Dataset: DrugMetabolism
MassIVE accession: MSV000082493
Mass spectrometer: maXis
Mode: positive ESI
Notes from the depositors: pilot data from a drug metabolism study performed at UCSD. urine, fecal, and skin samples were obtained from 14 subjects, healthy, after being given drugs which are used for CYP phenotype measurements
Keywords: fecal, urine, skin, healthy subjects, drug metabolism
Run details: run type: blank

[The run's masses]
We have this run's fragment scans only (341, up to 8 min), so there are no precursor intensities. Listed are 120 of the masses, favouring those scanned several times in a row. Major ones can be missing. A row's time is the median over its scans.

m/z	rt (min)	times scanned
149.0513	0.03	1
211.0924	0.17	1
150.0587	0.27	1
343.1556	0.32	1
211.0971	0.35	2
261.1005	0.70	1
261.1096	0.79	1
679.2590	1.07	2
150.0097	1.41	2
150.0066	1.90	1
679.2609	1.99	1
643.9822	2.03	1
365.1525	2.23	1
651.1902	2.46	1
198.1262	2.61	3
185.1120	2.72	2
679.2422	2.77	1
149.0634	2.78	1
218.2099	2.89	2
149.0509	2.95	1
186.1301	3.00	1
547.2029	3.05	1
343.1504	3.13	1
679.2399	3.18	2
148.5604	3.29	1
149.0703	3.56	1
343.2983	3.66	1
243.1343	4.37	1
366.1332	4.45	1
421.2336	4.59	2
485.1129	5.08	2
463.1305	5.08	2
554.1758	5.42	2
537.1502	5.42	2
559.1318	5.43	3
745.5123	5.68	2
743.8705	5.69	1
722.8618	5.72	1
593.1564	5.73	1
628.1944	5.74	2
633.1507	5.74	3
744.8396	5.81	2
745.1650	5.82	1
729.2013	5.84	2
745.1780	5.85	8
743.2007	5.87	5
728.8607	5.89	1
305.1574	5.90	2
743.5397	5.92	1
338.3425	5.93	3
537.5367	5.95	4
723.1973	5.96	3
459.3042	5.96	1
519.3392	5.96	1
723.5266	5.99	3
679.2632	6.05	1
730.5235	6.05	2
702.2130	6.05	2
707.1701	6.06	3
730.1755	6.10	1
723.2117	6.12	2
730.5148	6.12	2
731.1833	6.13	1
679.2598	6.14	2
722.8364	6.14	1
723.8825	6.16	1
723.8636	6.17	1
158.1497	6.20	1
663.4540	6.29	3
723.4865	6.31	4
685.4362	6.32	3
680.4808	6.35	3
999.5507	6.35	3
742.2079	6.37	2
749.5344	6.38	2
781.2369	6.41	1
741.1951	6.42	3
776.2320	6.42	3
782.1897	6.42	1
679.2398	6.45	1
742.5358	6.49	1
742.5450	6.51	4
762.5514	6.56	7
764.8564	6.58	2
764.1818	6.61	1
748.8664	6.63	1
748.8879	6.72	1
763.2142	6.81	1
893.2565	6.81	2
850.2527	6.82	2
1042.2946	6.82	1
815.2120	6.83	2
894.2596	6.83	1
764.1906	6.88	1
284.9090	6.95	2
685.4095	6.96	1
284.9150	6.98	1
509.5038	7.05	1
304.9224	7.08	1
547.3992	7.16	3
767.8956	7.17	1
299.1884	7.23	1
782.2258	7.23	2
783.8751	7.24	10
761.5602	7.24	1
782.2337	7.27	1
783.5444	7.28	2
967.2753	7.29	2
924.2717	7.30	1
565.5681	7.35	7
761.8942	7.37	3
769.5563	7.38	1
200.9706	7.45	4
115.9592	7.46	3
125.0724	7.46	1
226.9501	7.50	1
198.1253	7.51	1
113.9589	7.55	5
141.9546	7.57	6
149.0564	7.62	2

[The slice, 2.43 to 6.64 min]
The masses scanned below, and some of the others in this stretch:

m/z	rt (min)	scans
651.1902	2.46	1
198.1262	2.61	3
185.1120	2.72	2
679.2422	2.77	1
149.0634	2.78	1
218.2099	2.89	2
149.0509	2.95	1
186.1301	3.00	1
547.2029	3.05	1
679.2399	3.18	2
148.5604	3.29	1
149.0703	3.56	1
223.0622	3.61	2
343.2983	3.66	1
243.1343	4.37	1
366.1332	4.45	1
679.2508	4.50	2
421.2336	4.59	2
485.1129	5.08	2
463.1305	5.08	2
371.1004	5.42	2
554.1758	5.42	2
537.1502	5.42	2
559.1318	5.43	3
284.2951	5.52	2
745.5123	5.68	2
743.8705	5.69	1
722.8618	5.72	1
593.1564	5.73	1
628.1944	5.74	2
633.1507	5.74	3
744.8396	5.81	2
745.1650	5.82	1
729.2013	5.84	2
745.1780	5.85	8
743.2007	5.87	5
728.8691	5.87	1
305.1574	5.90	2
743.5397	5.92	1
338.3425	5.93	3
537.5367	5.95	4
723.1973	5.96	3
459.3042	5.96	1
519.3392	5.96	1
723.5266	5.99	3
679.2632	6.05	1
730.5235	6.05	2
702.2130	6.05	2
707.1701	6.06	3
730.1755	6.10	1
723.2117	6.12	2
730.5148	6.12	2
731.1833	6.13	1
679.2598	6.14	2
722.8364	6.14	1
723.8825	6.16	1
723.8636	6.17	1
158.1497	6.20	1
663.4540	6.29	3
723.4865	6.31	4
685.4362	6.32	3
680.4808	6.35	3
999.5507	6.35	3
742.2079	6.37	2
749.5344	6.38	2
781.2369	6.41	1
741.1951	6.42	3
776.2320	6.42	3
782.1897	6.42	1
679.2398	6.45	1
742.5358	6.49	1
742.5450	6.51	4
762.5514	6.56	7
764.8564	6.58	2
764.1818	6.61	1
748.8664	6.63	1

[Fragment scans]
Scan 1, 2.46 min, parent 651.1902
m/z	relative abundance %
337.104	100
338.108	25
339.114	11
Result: Ion C28H36NaO16+, likely [M+Na]+ of C28H36O16; structure open. This ion alone may not settle the call.

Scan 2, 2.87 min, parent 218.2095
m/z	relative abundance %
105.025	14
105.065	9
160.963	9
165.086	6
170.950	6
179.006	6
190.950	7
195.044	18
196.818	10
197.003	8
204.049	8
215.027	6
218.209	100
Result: Tentative composition C12H28NO2+. This scan alone may not settle the call.

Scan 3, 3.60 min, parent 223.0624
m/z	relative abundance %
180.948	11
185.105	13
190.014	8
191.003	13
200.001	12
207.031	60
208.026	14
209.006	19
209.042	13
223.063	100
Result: Likely siloxane background ion. This scan alone may not settle the call.

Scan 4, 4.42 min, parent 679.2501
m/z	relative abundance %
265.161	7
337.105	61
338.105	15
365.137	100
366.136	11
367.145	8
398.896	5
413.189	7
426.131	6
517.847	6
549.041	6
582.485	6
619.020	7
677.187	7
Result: Ion C38H40NaO10+, likely [2M+Na]+ of C19H20O5; structure open. This ion alone may not settle the call.
Annotated peaks: 265.161 = C12H25O6+

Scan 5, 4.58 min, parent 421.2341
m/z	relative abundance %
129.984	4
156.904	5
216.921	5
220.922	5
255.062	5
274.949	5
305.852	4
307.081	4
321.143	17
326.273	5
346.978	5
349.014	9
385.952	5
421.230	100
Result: The ion is C18H39NaO7P+. This scan alone may not settle the call.

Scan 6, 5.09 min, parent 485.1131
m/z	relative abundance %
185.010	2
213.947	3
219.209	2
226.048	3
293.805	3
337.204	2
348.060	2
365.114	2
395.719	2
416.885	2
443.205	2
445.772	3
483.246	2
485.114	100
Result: Tentative composition C23H21F3N2NaO3S+. This ion alone may not settle the call.

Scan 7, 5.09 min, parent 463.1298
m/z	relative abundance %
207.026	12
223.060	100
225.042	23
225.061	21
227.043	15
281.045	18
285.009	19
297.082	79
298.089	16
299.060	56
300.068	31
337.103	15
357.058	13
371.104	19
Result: Likely siloxane background ion.

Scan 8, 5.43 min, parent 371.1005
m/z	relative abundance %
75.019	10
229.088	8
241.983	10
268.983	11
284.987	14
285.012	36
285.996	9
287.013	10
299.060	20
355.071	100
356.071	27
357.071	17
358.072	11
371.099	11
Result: Likely siloxane background ion.

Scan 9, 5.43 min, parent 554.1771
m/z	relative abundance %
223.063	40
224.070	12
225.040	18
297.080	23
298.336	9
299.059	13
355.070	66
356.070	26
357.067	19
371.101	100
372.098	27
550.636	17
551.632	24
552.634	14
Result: Likely siloxane background ion. This scan alone may not settle the call.

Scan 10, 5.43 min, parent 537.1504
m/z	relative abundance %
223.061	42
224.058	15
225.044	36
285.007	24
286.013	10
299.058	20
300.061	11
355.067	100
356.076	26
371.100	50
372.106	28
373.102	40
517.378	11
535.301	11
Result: Likely siloxane background ion.

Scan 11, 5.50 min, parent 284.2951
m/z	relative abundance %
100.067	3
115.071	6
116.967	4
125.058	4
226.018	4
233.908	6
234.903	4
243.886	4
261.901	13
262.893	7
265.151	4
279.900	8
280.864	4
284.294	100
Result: Tentative composition C18H38NO+. This scan alone may not settle the call.

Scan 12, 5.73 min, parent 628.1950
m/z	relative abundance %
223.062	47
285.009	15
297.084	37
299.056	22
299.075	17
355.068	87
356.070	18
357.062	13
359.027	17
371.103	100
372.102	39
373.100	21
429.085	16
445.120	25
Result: Likely siloxane background ion.

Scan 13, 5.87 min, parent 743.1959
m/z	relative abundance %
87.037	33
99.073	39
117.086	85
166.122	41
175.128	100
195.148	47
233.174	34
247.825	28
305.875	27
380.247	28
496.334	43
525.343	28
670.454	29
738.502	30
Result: Unassigned.

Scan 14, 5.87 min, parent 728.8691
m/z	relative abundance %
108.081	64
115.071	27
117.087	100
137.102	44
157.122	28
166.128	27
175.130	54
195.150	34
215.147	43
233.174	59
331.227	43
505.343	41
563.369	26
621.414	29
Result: No annotation.

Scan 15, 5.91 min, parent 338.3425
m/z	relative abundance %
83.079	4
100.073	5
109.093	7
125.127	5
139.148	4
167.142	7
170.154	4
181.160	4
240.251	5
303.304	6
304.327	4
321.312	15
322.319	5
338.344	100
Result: The ion is C22H44NO+. This scan alone may not settle the call.

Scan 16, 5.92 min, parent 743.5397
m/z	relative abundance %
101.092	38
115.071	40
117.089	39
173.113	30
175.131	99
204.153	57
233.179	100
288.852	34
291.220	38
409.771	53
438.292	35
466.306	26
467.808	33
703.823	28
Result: Tentative composition C41H77NO8P+. The selected precursor is its M+1 isotope peak.

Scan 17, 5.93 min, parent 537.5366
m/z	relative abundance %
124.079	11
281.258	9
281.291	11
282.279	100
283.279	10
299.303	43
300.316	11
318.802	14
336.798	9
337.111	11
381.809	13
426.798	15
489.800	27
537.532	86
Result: [M+H]+ of C34H68N2O2; a weak lead is N-[2-(hexadecanoylamino)ethyl]hexadecanamide, CCCCCCCCCCCCCCCC(=O)NCCNC(=O)CCCCCCCCCCCCCCC or something close to it. Likely class: Fatty Acyls. This scan alone may not settle the call.
Annotated peaks: 281.258 = C17H33N2O+; 281.291 = C18H37N2+; 282.279 = C18H36NO+; 299.303 = C18H39N2O+; 537.532 = C34H69N2O2+ precursor

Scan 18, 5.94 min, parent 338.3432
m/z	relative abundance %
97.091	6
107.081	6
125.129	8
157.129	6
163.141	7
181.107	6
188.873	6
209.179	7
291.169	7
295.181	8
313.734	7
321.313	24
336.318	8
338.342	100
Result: The ion is C22H44NO+. This scan alone may not settle the call.

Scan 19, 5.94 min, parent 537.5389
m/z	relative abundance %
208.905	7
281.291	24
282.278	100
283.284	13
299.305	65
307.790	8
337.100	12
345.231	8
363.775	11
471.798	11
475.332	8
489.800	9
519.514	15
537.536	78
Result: [M+H]+ of C34H68N2O2; a weak lead is N-[2-(hexadecanoylamino)ethyl]hexadecanamide, CCCCCCCCCCCCCCCC(=O)NCCNC(=O)CCCCCCCCCCCCCCC or something close to it. Likely class: Fatty Acyls. This scan alone may not settle the call.
Annotated peaks: 281.291 = C18H37N2+; 282.278 = C18H36NO+; 299.305 = C18H39N2O+; 537.536 = C34H69N2O2+ precursor

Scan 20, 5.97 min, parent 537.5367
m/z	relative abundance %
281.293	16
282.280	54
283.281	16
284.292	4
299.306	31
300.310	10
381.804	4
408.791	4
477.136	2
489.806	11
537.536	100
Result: [M+H]+ of C34H68N2O2; a weak lead is N-[2-(hexadecanoylamino)ethyl]hexadecanamide, CCCCCCCCCCCCCCCC(=O)NCCNC(=O)CCCCCCCCCCCCCCC or something close to it. Likely class: Fatty Acyls.
Annotated peaks: 281.293 = C18H37N2+; 282.280 = C18H36NO+; 284.292 = C18H38NO+; 299.306 = C18H39N2O+; 537.536 = C34H69N2O2+ precursor

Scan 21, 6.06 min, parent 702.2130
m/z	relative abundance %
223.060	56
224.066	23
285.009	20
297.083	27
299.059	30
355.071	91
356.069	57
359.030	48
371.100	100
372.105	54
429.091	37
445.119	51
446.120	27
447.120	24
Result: Likely siloxane background ion.

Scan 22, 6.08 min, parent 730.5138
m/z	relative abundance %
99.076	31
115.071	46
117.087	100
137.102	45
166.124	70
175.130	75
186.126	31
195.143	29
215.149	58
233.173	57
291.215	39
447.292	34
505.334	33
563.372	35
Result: Tentative composition C41H74NNaO6P+. This ion alone may not settle the call.

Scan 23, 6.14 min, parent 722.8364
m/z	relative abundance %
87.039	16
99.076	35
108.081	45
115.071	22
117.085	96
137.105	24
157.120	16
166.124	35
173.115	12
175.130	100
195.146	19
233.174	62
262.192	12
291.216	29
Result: Unassigned.

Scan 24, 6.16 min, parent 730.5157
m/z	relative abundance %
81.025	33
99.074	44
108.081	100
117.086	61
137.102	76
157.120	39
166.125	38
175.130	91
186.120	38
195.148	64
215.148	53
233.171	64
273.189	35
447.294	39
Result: Tentative composition C41H74NNaO6P+. This ion alone may not settle the call.

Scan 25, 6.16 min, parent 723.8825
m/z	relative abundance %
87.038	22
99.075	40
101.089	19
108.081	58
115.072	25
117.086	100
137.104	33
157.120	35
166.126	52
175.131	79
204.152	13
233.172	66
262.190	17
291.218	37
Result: No confident match or formula.

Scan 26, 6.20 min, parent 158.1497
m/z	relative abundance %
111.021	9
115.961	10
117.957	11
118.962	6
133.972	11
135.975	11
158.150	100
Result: Likely inorganic or metal-containing ion. This scan alone may not settle the call.

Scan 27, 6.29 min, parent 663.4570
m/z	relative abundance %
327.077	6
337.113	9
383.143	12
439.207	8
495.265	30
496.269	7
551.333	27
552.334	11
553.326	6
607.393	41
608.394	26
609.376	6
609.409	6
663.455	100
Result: Tentatively Tris(2,4-di-tert-butylphenyl)phosphate, CC(C)(C)c1ccc(OP(=O)(Oc2ccc(C(C)(C)C)cc2C(C)(C)C)Oc2ccc(C(C)(C)C)cc2C(C)(C)C)c(C(C)(C)C)c1 (C42H63O4P, [M+H]+). Likely class: Organic phosphoric acids and derivatives.
Chance of each structure for C42H63O4P [M+H]+: Tris(2,4-di-tert-butylphenyl)phosphate, CC(C)(C)c1ccc(OP(=O)(Oc2ccc(C(C)(C)C)cc2C(C)(C)C)Oc2ccc(C(C)(C)C)cc2C(C)(C)C)c(C(C)(C)C)c1 63%; tris(2,6-ditert-butylphenyl) phosphate, CC(C)(C)c1cccc(C(C)(C)C)c1OP(=O)(Oc1c(C(C)(C)C)cccc1C(C)(C)C)Oc1c(C(C)(C)C)cccc1C(C)(C)C 5%; tris(2,5-ditert-butylphenyl) phosphate, CC(C)(C)c1ccc(C(C)(C)C)c(OP(=O)(Oc2cc(C(C)(C)C)ccc2C(C)(C)C)Oc2cc(C(C)(C)C)ccc2C(C)(C)C)c1 3%; not listed 29%
Annotated peaks: 495.265 = C30H40O4P+; 607.393 = C38H56O4P+ (C4H8 lost); 609.409 = C38H58O4P+ (C4H6 lost); 663.455 = C42H64O4P+ precursor

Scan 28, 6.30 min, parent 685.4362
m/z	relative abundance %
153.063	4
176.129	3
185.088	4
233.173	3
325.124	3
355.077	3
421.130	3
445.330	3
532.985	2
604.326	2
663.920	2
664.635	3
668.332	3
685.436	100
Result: Elutes with scan 27, and the two masses fit one molecule, C42H63O4P, as [M+H]+ there and [M+Na]+ here. So this ion is probably C42H63NaO4P+.

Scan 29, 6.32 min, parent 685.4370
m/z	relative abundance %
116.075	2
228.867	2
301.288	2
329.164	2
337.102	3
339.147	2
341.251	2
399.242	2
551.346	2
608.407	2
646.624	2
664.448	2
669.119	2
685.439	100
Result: Comes out with scan 27, and together they fit one molecule, C42H63O4P, as [M+H]+ there and [M+Na]+ here. So this ion is probably C42H63NaO4P+.

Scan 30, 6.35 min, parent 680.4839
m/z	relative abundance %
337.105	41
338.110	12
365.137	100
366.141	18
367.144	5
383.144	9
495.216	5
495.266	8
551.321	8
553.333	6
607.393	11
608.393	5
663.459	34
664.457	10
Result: Comes out with scan 27, and together they fit one molecule, C42H63O4P, as [M+H]+ there and [M+NH4]+ here. So this ion is probably C42H67NO4P+.

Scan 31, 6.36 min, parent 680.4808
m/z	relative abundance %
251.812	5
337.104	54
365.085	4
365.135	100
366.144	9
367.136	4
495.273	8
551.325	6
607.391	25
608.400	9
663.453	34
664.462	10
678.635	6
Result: Comes out with scan 27, and the two masses fit one molecule, C42H63O4P, as [M+H]+ there and [M+NH4]+ here. The ion is then C42H67NO4P+.

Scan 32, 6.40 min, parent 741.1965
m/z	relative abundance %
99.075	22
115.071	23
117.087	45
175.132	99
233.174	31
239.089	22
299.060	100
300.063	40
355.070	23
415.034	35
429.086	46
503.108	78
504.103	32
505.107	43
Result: Likely siloxane background ion. This scan alone may not settle the call.

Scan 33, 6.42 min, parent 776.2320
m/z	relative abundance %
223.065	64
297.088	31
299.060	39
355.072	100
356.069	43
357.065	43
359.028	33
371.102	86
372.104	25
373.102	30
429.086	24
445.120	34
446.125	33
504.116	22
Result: Likely siloxane background ion. This scan alone may not settle the call.

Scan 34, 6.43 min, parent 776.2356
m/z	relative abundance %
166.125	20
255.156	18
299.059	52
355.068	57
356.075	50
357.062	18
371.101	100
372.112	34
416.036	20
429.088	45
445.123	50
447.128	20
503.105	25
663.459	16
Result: Likely siloxane background ion. This scan alone may not settle the call.

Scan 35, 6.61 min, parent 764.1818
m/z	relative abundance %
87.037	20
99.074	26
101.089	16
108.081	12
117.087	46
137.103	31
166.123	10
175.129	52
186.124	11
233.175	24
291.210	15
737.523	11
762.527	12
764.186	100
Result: Unassigned.

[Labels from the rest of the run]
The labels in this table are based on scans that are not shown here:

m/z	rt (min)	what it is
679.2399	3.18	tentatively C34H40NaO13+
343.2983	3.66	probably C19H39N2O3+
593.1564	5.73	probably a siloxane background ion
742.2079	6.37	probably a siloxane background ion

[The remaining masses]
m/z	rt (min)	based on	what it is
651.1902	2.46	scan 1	probably C28H36O16 [M+Na]+
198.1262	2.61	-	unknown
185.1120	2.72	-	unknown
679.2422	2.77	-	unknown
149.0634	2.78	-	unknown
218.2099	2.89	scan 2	tentatively C12H28NO2+
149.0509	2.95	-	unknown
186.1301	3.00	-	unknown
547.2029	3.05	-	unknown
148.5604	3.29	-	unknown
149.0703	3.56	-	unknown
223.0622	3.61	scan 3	probably a siloxane background ion
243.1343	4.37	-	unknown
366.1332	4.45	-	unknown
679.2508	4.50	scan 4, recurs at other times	probably C19H20O5 [2M+Na]+ (perhaps background, or a peak's tail)
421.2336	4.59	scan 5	probably C18H39NaO7P+
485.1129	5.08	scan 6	tentatively C23H21F3N2NaO3S+
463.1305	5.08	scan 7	probably a siloxane background ion
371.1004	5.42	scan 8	probably a siloxane background ion
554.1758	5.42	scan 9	probably a siloxane background ion
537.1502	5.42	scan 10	probably a siloxane background ion
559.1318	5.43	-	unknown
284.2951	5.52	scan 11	tentatively C18H38NO+
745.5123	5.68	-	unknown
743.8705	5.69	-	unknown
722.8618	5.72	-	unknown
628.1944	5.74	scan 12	probably a siloxane background ion
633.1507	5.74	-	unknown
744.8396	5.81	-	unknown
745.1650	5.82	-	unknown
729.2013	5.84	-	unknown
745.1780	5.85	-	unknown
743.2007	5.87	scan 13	unknown
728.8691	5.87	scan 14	unknown
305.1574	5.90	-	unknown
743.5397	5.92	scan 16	perhaps an isotope peak of C41H77NO8P+
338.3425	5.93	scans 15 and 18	probably C22H44NO+
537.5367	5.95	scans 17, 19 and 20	tentatively N-[2-(hexadecanoylamino)ethyl]hexadecanamide or an isomer, C34H68N2O2 [M+H]+, usually a lab contaminant
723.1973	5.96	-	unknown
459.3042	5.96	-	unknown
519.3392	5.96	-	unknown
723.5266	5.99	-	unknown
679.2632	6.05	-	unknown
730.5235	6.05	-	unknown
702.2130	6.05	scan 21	probably a siloxane background ion
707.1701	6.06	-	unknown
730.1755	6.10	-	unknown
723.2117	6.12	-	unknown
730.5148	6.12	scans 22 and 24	tentatively C41H74NNaO6P+
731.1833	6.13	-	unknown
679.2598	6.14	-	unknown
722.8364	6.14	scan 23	unknown
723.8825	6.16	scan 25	unknown
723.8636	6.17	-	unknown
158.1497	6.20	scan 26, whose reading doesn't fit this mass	unknown
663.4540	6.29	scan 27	tentatively Tris(2,4-di-tert-butylphenyl)phosphate, C42H63O4P [M+H]+, usually a lab contaminant
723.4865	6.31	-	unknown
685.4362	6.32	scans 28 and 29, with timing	probably [M+Na]+ of the molecule that gives 663.4540 (tentatively Tris(2,4-di-tert-butylphenyl)phosphate), usually a lab contaminant
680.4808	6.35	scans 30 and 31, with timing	probably [M+NH4]+ of the molecule that gives 663.4540 (tentatively Tris(2,4-di-tert-butylphenyl)phosphate), usually a lab contaminant
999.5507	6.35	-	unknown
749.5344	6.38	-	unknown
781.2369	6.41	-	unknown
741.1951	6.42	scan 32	probably a siloxane background ion
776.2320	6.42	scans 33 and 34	probably a siloxane background ion
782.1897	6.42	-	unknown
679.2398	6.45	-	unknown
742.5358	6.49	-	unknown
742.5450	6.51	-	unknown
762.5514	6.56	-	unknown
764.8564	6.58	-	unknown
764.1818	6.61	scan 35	unknown
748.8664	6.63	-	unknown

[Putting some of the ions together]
- At 6.29 min, 3 masses probably come from one molecule, tentatively Tris(2,4-di-tert-butylphenyl)phosphate (C42H63O4P), usually a lab contaminant: 663.4540 [M+H]+, 685.4362 [M+Na]+ and 680.4808 [M+NH4]+.